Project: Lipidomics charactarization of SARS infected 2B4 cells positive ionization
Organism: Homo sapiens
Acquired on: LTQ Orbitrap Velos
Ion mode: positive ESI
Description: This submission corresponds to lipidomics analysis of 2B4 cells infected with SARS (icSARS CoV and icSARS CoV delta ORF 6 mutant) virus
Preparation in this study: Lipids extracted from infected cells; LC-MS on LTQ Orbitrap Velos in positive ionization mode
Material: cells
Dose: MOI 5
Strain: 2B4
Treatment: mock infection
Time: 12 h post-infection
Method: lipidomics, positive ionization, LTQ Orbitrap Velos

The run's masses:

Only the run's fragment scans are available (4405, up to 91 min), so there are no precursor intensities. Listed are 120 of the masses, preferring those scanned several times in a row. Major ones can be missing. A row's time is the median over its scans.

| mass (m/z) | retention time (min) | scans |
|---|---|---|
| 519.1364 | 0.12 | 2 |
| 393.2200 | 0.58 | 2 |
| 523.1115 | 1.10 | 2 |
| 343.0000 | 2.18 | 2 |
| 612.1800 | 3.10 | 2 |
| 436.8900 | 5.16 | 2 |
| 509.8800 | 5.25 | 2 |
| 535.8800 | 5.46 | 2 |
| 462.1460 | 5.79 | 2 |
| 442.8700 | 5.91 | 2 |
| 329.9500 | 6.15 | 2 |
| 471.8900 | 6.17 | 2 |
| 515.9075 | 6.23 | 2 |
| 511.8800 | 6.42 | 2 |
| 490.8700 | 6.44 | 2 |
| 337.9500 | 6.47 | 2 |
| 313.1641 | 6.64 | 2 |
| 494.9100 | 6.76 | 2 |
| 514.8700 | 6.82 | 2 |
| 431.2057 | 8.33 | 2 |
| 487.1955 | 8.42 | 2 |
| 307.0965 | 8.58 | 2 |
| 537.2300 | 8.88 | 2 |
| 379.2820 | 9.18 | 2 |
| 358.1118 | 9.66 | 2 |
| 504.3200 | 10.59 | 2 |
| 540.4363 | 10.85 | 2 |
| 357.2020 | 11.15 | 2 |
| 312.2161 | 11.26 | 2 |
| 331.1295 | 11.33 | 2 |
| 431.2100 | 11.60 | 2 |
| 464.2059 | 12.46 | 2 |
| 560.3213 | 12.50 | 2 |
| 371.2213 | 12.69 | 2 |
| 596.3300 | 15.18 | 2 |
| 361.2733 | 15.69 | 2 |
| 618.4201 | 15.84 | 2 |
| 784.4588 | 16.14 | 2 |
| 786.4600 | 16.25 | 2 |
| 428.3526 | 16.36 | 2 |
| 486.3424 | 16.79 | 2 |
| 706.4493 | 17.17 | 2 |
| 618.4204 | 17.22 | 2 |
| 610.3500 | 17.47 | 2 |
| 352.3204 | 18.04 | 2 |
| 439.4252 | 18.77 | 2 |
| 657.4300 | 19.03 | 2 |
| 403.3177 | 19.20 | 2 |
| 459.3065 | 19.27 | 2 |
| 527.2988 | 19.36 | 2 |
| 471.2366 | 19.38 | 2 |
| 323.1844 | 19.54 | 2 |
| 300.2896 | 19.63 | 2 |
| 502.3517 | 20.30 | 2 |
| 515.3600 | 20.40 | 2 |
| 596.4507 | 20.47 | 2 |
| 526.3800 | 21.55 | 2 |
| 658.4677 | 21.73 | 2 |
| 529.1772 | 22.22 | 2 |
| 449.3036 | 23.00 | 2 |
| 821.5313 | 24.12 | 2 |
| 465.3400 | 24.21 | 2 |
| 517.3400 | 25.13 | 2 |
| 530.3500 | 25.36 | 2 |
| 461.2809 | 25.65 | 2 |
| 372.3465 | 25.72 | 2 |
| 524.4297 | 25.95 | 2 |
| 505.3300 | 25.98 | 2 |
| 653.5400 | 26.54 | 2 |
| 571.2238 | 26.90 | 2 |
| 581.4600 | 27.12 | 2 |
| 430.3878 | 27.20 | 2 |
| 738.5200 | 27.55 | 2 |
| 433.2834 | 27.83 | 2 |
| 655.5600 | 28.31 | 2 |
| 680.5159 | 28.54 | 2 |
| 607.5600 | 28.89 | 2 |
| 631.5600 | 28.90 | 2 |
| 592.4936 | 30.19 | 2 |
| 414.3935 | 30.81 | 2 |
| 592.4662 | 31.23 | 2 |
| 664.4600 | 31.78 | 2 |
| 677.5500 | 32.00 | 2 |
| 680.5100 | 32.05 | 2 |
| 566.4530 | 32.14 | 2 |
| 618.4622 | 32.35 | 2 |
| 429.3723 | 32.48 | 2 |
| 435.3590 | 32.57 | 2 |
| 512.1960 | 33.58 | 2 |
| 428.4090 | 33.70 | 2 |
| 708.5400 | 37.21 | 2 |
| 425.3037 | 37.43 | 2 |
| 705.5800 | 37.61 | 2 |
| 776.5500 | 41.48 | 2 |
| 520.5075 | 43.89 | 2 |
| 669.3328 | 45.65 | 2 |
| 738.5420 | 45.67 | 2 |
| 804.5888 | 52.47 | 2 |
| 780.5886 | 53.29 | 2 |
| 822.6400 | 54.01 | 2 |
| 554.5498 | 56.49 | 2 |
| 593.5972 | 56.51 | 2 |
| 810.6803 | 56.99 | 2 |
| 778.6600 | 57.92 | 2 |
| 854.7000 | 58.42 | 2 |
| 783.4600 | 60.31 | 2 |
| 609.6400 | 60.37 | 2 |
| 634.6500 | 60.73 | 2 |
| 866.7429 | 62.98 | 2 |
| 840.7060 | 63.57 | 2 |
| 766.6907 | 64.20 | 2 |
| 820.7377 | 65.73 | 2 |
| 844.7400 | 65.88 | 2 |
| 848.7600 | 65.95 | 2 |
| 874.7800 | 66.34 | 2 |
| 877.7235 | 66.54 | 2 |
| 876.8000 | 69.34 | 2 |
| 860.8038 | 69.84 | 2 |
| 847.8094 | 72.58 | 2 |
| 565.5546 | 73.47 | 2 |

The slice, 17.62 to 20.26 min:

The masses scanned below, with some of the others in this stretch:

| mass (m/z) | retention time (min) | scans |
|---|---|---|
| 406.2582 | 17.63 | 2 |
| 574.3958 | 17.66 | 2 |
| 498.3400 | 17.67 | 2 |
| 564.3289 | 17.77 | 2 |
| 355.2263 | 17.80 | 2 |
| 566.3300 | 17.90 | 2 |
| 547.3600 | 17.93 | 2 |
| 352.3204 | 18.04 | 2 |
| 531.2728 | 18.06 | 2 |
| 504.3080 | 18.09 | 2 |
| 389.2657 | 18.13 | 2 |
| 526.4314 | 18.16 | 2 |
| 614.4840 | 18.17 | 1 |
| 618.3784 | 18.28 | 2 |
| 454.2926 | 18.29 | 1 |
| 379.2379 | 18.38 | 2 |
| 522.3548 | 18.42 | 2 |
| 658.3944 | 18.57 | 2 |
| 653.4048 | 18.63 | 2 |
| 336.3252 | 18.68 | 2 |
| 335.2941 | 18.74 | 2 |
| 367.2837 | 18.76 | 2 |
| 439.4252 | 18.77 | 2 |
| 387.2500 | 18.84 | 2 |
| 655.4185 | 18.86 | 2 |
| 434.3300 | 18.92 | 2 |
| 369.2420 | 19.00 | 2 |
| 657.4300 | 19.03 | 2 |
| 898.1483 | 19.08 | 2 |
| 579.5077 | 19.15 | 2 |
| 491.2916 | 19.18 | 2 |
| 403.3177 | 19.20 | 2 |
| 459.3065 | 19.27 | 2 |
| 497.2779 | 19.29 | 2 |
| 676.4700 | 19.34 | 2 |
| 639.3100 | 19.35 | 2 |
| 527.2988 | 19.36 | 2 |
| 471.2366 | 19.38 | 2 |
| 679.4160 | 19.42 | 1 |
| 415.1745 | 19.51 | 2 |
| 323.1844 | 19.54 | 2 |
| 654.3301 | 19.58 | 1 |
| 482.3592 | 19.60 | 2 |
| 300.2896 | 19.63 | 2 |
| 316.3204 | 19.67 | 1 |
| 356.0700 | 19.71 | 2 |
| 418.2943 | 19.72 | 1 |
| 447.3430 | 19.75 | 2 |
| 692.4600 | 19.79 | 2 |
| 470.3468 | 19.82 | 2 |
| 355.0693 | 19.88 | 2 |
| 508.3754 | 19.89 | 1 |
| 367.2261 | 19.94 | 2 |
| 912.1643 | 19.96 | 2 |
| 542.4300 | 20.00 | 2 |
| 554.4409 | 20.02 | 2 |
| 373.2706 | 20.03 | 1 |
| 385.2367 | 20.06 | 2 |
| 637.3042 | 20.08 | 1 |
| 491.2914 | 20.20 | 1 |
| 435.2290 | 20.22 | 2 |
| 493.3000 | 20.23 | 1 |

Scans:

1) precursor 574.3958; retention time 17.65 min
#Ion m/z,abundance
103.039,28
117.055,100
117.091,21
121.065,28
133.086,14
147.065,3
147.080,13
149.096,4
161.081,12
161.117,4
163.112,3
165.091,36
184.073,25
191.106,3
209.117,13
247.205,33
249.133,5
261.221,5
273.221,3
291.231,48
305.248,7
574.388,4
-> C30H56NO9+; most likely C30H52O9 as [M+NH4]+. No structure assigned.
Possible structures for C30H52O9 [M+NH4]+ (probability):
  CCCCCCCCCc1ccc(OCCOCCOCCOCCOCCOCCOCC(=O)OC)cc1 (43%)
  CCCCCCCCCc1ccc(OCCOCCOCCOCCOCCOCCOCCC(=O)O)cc1 (14%)
  something else (43%)
Annotated peaks:
  m/z 574.388 C30H56NO9+ (precursor)
  m/z 305.248 C20H33O2+
  m/z 291.231 C19H31O2+
  m/z 261.221 C18H29O+
  m/z 249.133 C11H21O6+
  m/z 247.205 C17H27O+
  m/z 209.117 C12H17O3+
  m/z 165.091 C10H13O2+
  m/z 161.117 C8H17O3+
  m/z 161.081 C7H13O4+
  m/z 149.096 C10H13O+
  m/z 147.080 C10H11O+
  m/z 133.086 C6H13O3+
  m/z 121.065 C8H9O+
  m/z 117.091 C6H13O2+
  m/z 117.055 C5H9O3+
  m/z 103.039 C4H7O3+

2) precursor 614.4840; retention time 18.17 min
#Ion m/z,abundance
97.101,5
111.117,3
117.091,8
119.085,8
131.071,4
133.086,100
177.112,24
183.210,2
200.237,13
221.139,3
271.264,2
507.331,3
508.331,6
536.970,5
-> C31H68NO10+; most likely C31H64O10 as [M+NH4]+. No structure assigned. Likely class: Organooxygen compounds.
Possible structures for C31H64O10 [M+NH4]+ (probability):
  CCCCCCCCCCCCCOCCOCCOCCOCCOCCOCCOCCOCCOCCO (41%)
  CC(C)CCCCCCCCCCOCCOCCOCCOCCOCCOCCOCCOCCOCCO (10%)
  CCCCCCCCCCC(C)COCCOCCOCCOCCOCCOCCOCCOCCOCCO (4%)
  something else (45%)
Annotated peaks:
  m/z 200.237 C13H30N+
  m/z 177.112 C8H17O4+
  m/z 133.086 C6H13O3+
  m/z 131.071 C6H11O3+
  m/z 119.085 C9H11+
  m/z 117.091 C6H13O2+
  m/z 97.101 C7H13+

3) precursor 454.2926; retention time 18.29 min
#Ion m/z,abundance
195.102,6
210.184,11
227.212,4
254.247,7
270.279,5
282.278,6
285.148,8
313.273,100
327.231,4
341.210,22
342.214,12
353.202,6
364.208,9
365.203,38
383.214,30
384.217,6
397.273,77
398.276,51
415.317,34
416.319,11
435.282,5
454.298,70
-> Fragments are those of a lysophosphatidylethanolamine. Mass fits LPE 16:0, C21H44NO7P, as [M+H]+.
Annotated peaks:
  m/z 454.298 C21H45NO7P+ (precursor)
  m/z 341.210 C18H32NO3P+•
  m/z 313.273 C19H37O3+
  m/z 282.278 C18H36NO+
  m/z 270.279 C17H36NO+
  m/z 254.247 C16H32NO+
  m/z 210.184 C13H24NO+
  m/z 195.102 C11H15O3+

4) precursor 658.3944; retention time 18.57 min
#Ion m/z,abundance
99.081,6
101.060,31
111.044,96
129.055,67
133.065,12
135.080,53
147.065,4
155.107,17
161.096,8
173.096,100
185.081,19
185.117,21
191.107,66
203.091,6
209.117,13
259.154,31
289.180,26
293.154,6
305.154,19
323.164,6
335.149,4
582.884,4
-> C37H56NO9+; most likely C37H52O9 as [M+NH4]+. No structure assigned. Likely class: Benzene and substituted derivatives.
Annotated peaks:
  m/z 323.164 C21H23O3+
  m/z 305.154 C21H21O2+
  m/z 293.154 C20H21O2+
  m/z 289.180 C18H25O3+
  m/z 259.154 C13H23O5+
  m/z 209.117 C12H17O3+
  m/z 203.091 C9H15O5+
  m/z 191.107 C12H15O2+
  m/z 185.117 C10H17O3+
  m/z 185.081 C9H13O4+
  m/z 173.096 C12H13O+
  m/z 161.096 C11H13O+
  m/z 155.107 C9H15O2+
  m/z 147.065 C6H11O4+
  m/z 135.080 C9H11O+
  m/z 133.065 C9H9O+
  m/z 129.055 C6H9O3+
  m/z 111.044 C6H7O2+
  m/z 101.060 C5H9O2+
  m/z 99.081 C6H11O+

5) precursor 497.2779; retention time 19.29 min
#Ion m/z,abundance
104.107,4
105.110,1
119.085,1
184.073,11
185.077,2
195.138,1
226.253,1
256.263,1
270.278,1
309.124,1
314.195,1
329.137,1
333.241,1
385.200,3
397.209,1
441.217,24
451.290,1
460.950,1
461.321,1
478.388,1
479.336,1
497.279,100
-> Mass differences fit C4H8 to 441.217. Fragments with one fitting formula: 104.107 C5H14NO+. Often a marker: 104.107 (choline); isomers are possible. Formula: undetermined. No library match.

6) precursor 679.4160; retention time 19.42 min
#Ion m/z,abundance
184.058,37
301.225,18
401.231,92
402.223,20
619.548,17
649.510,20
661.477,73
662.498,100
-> Best ion formula, uncertain: C39H60NaO8+. Another ion of the same compound would help confirm this.

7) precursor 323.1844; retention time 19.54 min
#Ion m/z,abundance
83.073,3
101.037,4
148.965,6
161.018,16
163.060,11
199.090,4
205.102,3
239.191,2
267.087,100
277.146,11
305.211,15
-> Best ion formula, uncertain: C18H27O5+. This scan alone may not settle the call. Much of the strong signal is not assigned to this ion.

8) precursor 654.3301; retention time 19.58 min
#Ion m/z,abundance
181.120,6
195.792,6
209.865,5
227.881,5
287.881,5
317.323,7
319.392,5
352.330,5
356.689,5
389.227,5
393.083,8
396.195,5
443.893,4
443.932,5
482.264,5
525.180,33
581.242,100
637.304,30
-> Best ion formula, uncertain: C33H54NO8P2+. This spectrum alone may not be enough to confirm it.
Possible structures for C33H50O8P2 [M+NH4]+ (probability):
  CC(C)(C)c1ccc(OP2(=O)OCC3(CO2)COP(=O)(Oc2ccc(C(C)(C)C)cc2C(C)(C)C)OC3)c(C(C)(C)C)c1 (30%)
  something else (70%)
Annotated peaks:
  m/z 637.304 C33H51O8P2+
  m/z 581.242 C29H43O8P2+
  m/z 525.180 C25H35O8P2+
  m/z 396.195 C20H31NO5P+

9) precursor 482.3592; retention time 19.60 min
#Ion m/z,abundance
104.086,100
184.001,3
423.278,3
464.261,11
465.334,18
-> Ion formula C24H53NO6P+; adduct and structure open. This scan alone may not settle the call. Much of the strong signal is not assigned to this ion.

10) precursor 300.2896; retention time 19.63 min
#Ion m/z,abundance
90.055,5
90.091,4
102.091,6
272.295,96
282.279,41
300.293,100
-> C18H38NO2+; most likely C18H37NO2 as [M+H]+. No structure assigned.
Annotated peaks:
  m/z 300.293 C18H38NO2+ (precursor)
  m/z 282.279 C18H36NO+
  m/z 272.295 C17H38NO+
  m/z 102.091 C5H12NO+
  m/z 90.055 C3H8NO2+

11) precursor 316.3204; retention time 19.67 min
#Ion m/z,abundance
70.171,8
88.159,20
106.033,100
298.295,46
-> Best ion formula, uncertain: C19H42NO2+. This scan alone may not settle the call.

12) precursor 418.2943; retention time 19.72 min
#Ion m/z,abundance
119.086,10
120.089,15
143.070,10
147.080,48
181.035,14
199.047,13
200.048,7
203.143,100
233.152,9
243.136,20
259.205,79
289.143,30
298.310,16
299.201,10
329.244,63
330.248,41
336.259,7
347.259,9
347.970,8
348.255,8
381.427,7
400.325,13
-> Best ion formula, uncertain: C25H40NO4+. This scan alone may not settle the call.
Annotated peaks:
  m/z 348.255 C21H34NO3+
  m/z 347.259 C22H35O3+
  m/z 299.201 C20H27O2+
  m/z 289.143 C17H21O4+
  m/z 259.205 C18H27O+
  m/z 203.143 C14H19O+
  m/z 147.080 C10H11O+
  m/z 143.070 C7H11O3+
  m/z 119.086 C9H11+

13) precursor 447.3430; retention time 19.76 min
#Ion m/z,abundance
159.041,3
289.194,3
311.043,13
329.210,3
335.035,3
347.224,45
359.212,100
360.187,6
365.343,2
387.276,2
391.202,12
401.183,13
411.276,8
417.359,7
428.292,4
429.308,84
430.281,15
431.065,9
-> Best ion formula, uncertain: C26H48NaO4+. This scan alone may not settle the call. Much of the strong signal is not assigned to this ion.

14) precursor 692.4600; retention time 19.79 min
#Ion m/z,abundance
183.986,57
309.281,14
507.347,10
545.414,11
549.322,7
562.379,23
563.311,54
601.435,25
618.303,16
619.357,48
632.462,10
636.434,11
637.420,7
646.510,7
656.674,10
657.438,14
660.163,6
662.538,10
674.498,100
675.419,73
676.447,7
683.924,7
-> Best ion formula, uncertain: C41H62N3O6+. This scan alone may not settle the call.

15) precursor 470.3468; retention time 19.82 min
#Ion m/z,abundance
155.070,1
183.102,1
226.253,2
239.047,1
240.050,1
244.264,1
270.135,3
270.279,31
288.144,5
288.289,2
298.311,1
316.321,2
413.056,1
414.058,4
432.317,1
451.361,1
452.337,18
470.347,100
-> Formula only (level 4): C26H47NO6, [M+H]+.
Annotated peaks:
  m/z 470.347 C26H48NO6+ (precursor)
  m/z 452.337 C26H46NO5+
  m/z 316.321 C19H42NO2+
  m/z 288.289 C17H38NO2+
  m/z 288.144 C13H22NO6+
  m/z 270.279 C17H36NO+
  m/z 226.253 C15H32N+

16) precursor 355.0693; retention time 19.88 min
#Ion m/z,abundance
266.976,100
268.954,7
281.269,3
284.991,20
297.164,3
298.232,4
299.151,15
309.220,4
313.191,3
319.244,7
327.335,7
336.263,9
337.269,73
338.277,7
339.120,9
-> Reads as inorganic or metal-containing ion. This scan alone may not settle the call.

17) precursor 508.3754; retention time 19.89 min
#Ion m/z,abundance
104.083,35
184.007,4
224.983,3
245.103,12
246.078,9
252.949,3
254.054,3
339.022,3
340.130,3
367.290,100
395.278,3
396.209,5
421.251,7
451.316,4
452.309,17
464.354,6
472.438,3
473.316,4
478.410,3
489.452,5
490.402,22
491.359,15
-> Best ion formula, uncertain: C26H55NO6P+. This scan alone may not settle the call.

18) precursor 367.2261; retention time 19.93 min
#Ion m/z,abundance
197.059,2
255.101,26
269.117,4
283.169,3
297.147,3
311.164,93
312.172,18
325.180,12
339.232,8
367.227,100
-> Best ion formula, uncertain: C24H31O3+. Another ion of the same compound would help confirm this.
Annotated peaks:
  m/z 367.227 C24H31O3+ (precursor)
  m/z 339.232 C23H31O2+
  m/z 325.180 C21H25O3+
  m/z 312.172 C20H24O3+•
  m/z 311.164 C20H23O3+
  m/z 269.117 C17H17O3+
  m/z 255.101 C16H15O3+

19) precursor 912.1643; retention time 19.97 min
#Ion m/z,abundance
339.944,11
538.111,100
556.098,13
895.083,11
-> [M+H]+ of C27H44N7O20P3S; probably 3-Hydroxy-3-methylglutaryl-CoA, CC(O)(CC(=O)O)CC(=O)SCCNC(=O)CCNC(=O)C(O)C(C)(C)COP(=O)(O)OP(=O)(O)OCC1OC(n2cnc3c(N)ncnc32)C(O)C1OP(=O)(O)O or a near isomer. This scan alone may not settle the call.
Possible structures for C27H44N7O20P3S [M+H]+ (probability):
  3-Hydroxy-3-methylglutaryl-CoA, CC(O)(CC(=O)O)CC(=O)SCCNC(=O)CCNC(=O)C(O)C(C)(C)COP(=O)(O)OP(=O)(O)OCC1OC(n2cnc3c(N)ncnc32)C(O)C1OP(=O)(O)O (35%)
  3-Hydroxyadipyl-CoA, CC(C)(COP(=O)(O)OP(=O)(O)OCC1OC(n2cnc3c(N)ncnc32)C(O)C1OP(=O)(O)O)C(O)C(=O)NCCC(=O)NCCSC(=O)CC(O)CCC(=O)O (7%)
  2-hydroxyadipoyl-CoA, CC(C)(COP(=O)(O)OP(=O)(O)OCC1OC(n2cnc3c(N)ncnc32)C(O)C1OP(=O)(O)O)C(O)C(=O)NCCC(=O)NCCSC(=O)C(O)CCCC(=O)O (3%)
  something else (55%)

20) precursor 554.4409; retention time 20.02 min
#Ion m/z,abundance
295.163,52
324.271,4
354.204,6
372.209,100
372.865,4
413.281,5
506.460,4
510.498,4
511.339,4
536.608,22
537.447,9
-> Ion formula C32H60NO6+; adduct and structure open. This scan alone may not settle the call. Much of the strong signal is not assigned to this ion.

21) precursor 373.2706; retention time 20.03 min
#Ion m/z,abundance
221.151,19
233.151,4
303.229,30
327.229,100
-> Mass differences fit C2H6O to 327.229. Ranked ion formulas (unconfirmed): C22H38NaO3+ 0.13. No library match.

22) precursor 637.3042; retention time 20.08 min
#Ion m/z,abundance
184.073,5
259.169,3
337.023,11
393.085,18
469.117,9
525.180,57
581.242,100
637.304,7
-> [M+H]+ of C33H50O8P2; best candidate, uncertain: CC(C)(C)c1ccc(OP2(=O)OCC3(CO2)COP(=O)(Oc2ccc(C(C)(C)C)cc2C(C)(C)C)OC3)c(C(C)(C)C)c1. This scan alone may not settle the call.
Possible structures for C33H50O8P2 [M+H]+ (probability):
  CC(C)(C)c1ccc(OP2(=O)OCC3(CO2)COP(=O)(Oc2ccc(C(C)(C)C)cc2C(C)(C)C)OC3)c(C(C)(C)C)c1 (60%)
  something else (40%)
Annotated peaks:
  m/z 637.304 C33H51O8P2+ (precursor)
  m/z 581.242 C29H43O8P2+
  m/z 525.180 C25H35O8P2+
  m/z 469.117 C21H27O8P2+
  m/z 393.085 C15H23O8P2+
  m/z 337.023 C11H15O8P2+

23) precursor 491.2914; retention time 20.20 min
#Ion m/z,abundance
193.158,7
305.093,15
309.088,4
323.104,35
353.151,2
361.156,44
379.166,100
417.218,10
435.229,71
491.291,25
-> C28H44O5P+; most likely C28H43O5P as [M+H]+. No structure assigned.
Annotated peaks:
  m/z 491.291 C28H44O5P+ (precursor)
  m/z 435.229 C24H36O5P+
  m/z 417.218 C24H34O4P+
  m/z 379.166 C20H28O5P+
  m/z 361.156 C20H26O4P+
  m/z 323.104 C16H20O5P+
  m/z 305.093 C16H18O4P+
  m/z 193.158 C13H21O+

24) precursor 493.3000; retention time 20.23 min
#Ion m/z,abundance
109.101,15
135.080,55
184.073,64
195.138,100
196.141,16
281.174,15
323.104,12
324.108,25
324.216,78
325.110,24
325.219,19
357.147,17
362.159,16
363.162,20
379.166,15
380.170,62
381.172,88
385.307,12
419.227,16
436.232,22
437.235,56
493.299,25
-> Fragments with one fitting formula: 135.080 C9H11O+, 109.101 C8H13+. Formula: undetermined. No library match.

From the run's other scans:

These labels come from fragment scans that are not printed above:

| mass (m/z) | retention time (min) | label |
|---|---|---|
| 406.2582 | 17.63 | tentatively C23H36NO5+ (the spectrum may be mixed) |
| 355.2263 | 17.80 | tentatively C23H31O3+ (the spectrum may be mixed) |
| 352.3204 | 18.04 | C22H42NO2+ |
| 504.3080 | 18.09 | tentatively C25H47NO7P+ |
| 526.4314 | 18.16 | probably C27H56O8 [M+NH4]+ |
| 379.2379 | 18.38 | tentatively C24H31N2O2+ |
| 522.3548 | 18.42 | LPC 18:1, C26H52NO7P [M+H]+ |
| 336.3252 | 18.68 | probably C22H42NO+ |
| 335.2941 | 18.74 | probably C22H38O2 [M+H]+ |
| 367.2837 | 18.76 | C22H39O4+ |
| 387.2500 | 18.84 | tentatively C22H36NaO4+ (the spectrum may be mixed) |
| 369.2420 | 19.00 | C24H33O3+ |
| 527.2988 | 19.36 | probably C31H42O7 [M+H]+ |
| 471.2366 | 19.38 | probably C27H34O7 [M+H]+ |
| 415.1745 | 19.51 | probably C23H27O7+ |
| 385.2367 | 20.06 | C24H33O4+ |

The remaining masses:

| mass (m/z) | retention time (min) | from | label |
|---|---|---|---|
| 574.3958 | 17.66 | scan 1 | probably C30H52O9 [M+NH4]+ |
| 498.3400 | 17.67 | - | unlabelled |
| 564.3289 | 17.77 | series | probably an ethoxylated polymer, one of a series with steps of C2H4O |
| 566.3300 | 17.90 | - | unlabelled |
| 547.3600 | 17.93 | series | probably an ethoxylated polymer, one of a series with steps of C2H4O |
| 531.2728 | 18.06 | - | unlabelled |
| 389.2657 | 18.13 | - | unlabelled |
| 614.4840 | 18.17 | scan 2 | probably C31H64O10 [M+NH4]+ |
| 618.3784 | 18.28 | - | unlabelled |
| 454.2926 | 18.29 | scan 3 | LPE 16:0, C21H44NO7P [M+H]+ |
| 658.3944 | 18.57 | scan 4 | probably C37H52O9 [M+NH4]+ |
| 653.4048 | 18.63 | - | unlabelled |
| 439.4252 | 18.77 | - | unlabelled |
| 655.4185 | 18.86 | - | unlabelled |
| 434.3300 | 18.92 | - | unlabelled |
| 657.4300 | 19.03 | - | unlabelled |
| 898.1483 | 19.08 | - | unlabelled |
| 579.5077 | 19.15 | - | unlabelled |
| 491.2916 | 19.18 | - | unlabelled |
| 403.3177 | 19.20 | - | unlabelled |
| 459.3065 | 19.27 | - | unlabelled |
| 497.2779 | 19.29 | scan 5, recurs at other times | unlabelled (perhaps background, or a peak's tail) |
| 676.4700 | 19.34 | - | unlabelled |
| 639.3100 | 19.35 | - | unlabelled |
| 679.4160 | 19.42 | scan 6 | tentatively C39H60NaO8+ |
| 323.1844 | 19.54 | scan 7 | tentatively C18H27O5+ (the spectrum may be mixed) |
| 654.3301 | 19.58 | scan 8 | tentatively C33H54NO8P2+ |
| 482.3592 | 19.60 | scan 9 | probably C24H53NO6P+ (the spectrum may be mixed) |
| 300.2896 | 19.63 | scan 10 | probably C18H37NO2 [M+H]+ |
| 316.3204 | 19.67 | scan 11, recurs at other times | tentatively C19H42NO2+ (perhaps background, or a peak's tail) |
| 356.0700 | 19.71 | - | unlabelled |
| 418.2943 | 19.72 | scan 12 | tentatively C25H40NO4+ |
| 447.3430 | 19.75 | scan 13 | tentatively C26H48NaO4+ (the spectrum may be mixed) |
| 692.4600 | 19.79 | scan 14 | tentatively C41H62N3O6+ |
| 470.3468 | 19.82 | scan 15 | probably C26H47NO6 [M+H]+ |
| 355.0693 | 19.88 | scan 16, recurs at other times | probably an inorganic or metal-containing ion (perhaps background, or a peak's tail) |
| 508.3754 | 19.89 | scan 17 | tentatively C26H55NO6P+ |
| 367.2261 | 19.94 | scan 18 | tentatively C24H31O3+ |
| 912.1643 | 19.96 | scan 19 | likely 3-Hydroxy-3-methylglutaryl-CoA or an isomer, C27H44N7O20P3S [M+H]+ |
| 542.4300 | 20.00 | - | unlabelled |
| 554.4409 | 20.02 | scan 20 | probably C32H60NO6+ (the spectrum may be mixed) |
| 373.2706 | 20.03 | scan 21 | unlabelled |
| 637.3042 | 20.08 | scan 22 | tentatively CC(C)(C)c1ccc(OP2(=O)OCC3(CO2)COP(=O)(Oc2ccc(C(C)(C)C)cc2C(C)(C)C)OC3)c(C(C)(C)C)c1, C33H50O8P2 [M+H]+, usually a lab contaminant |
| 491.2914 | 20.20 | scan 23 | probably C28H43O5P [M+H]+ |
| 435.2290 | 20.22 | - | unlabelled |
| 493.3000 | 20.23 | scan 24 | unlabelled |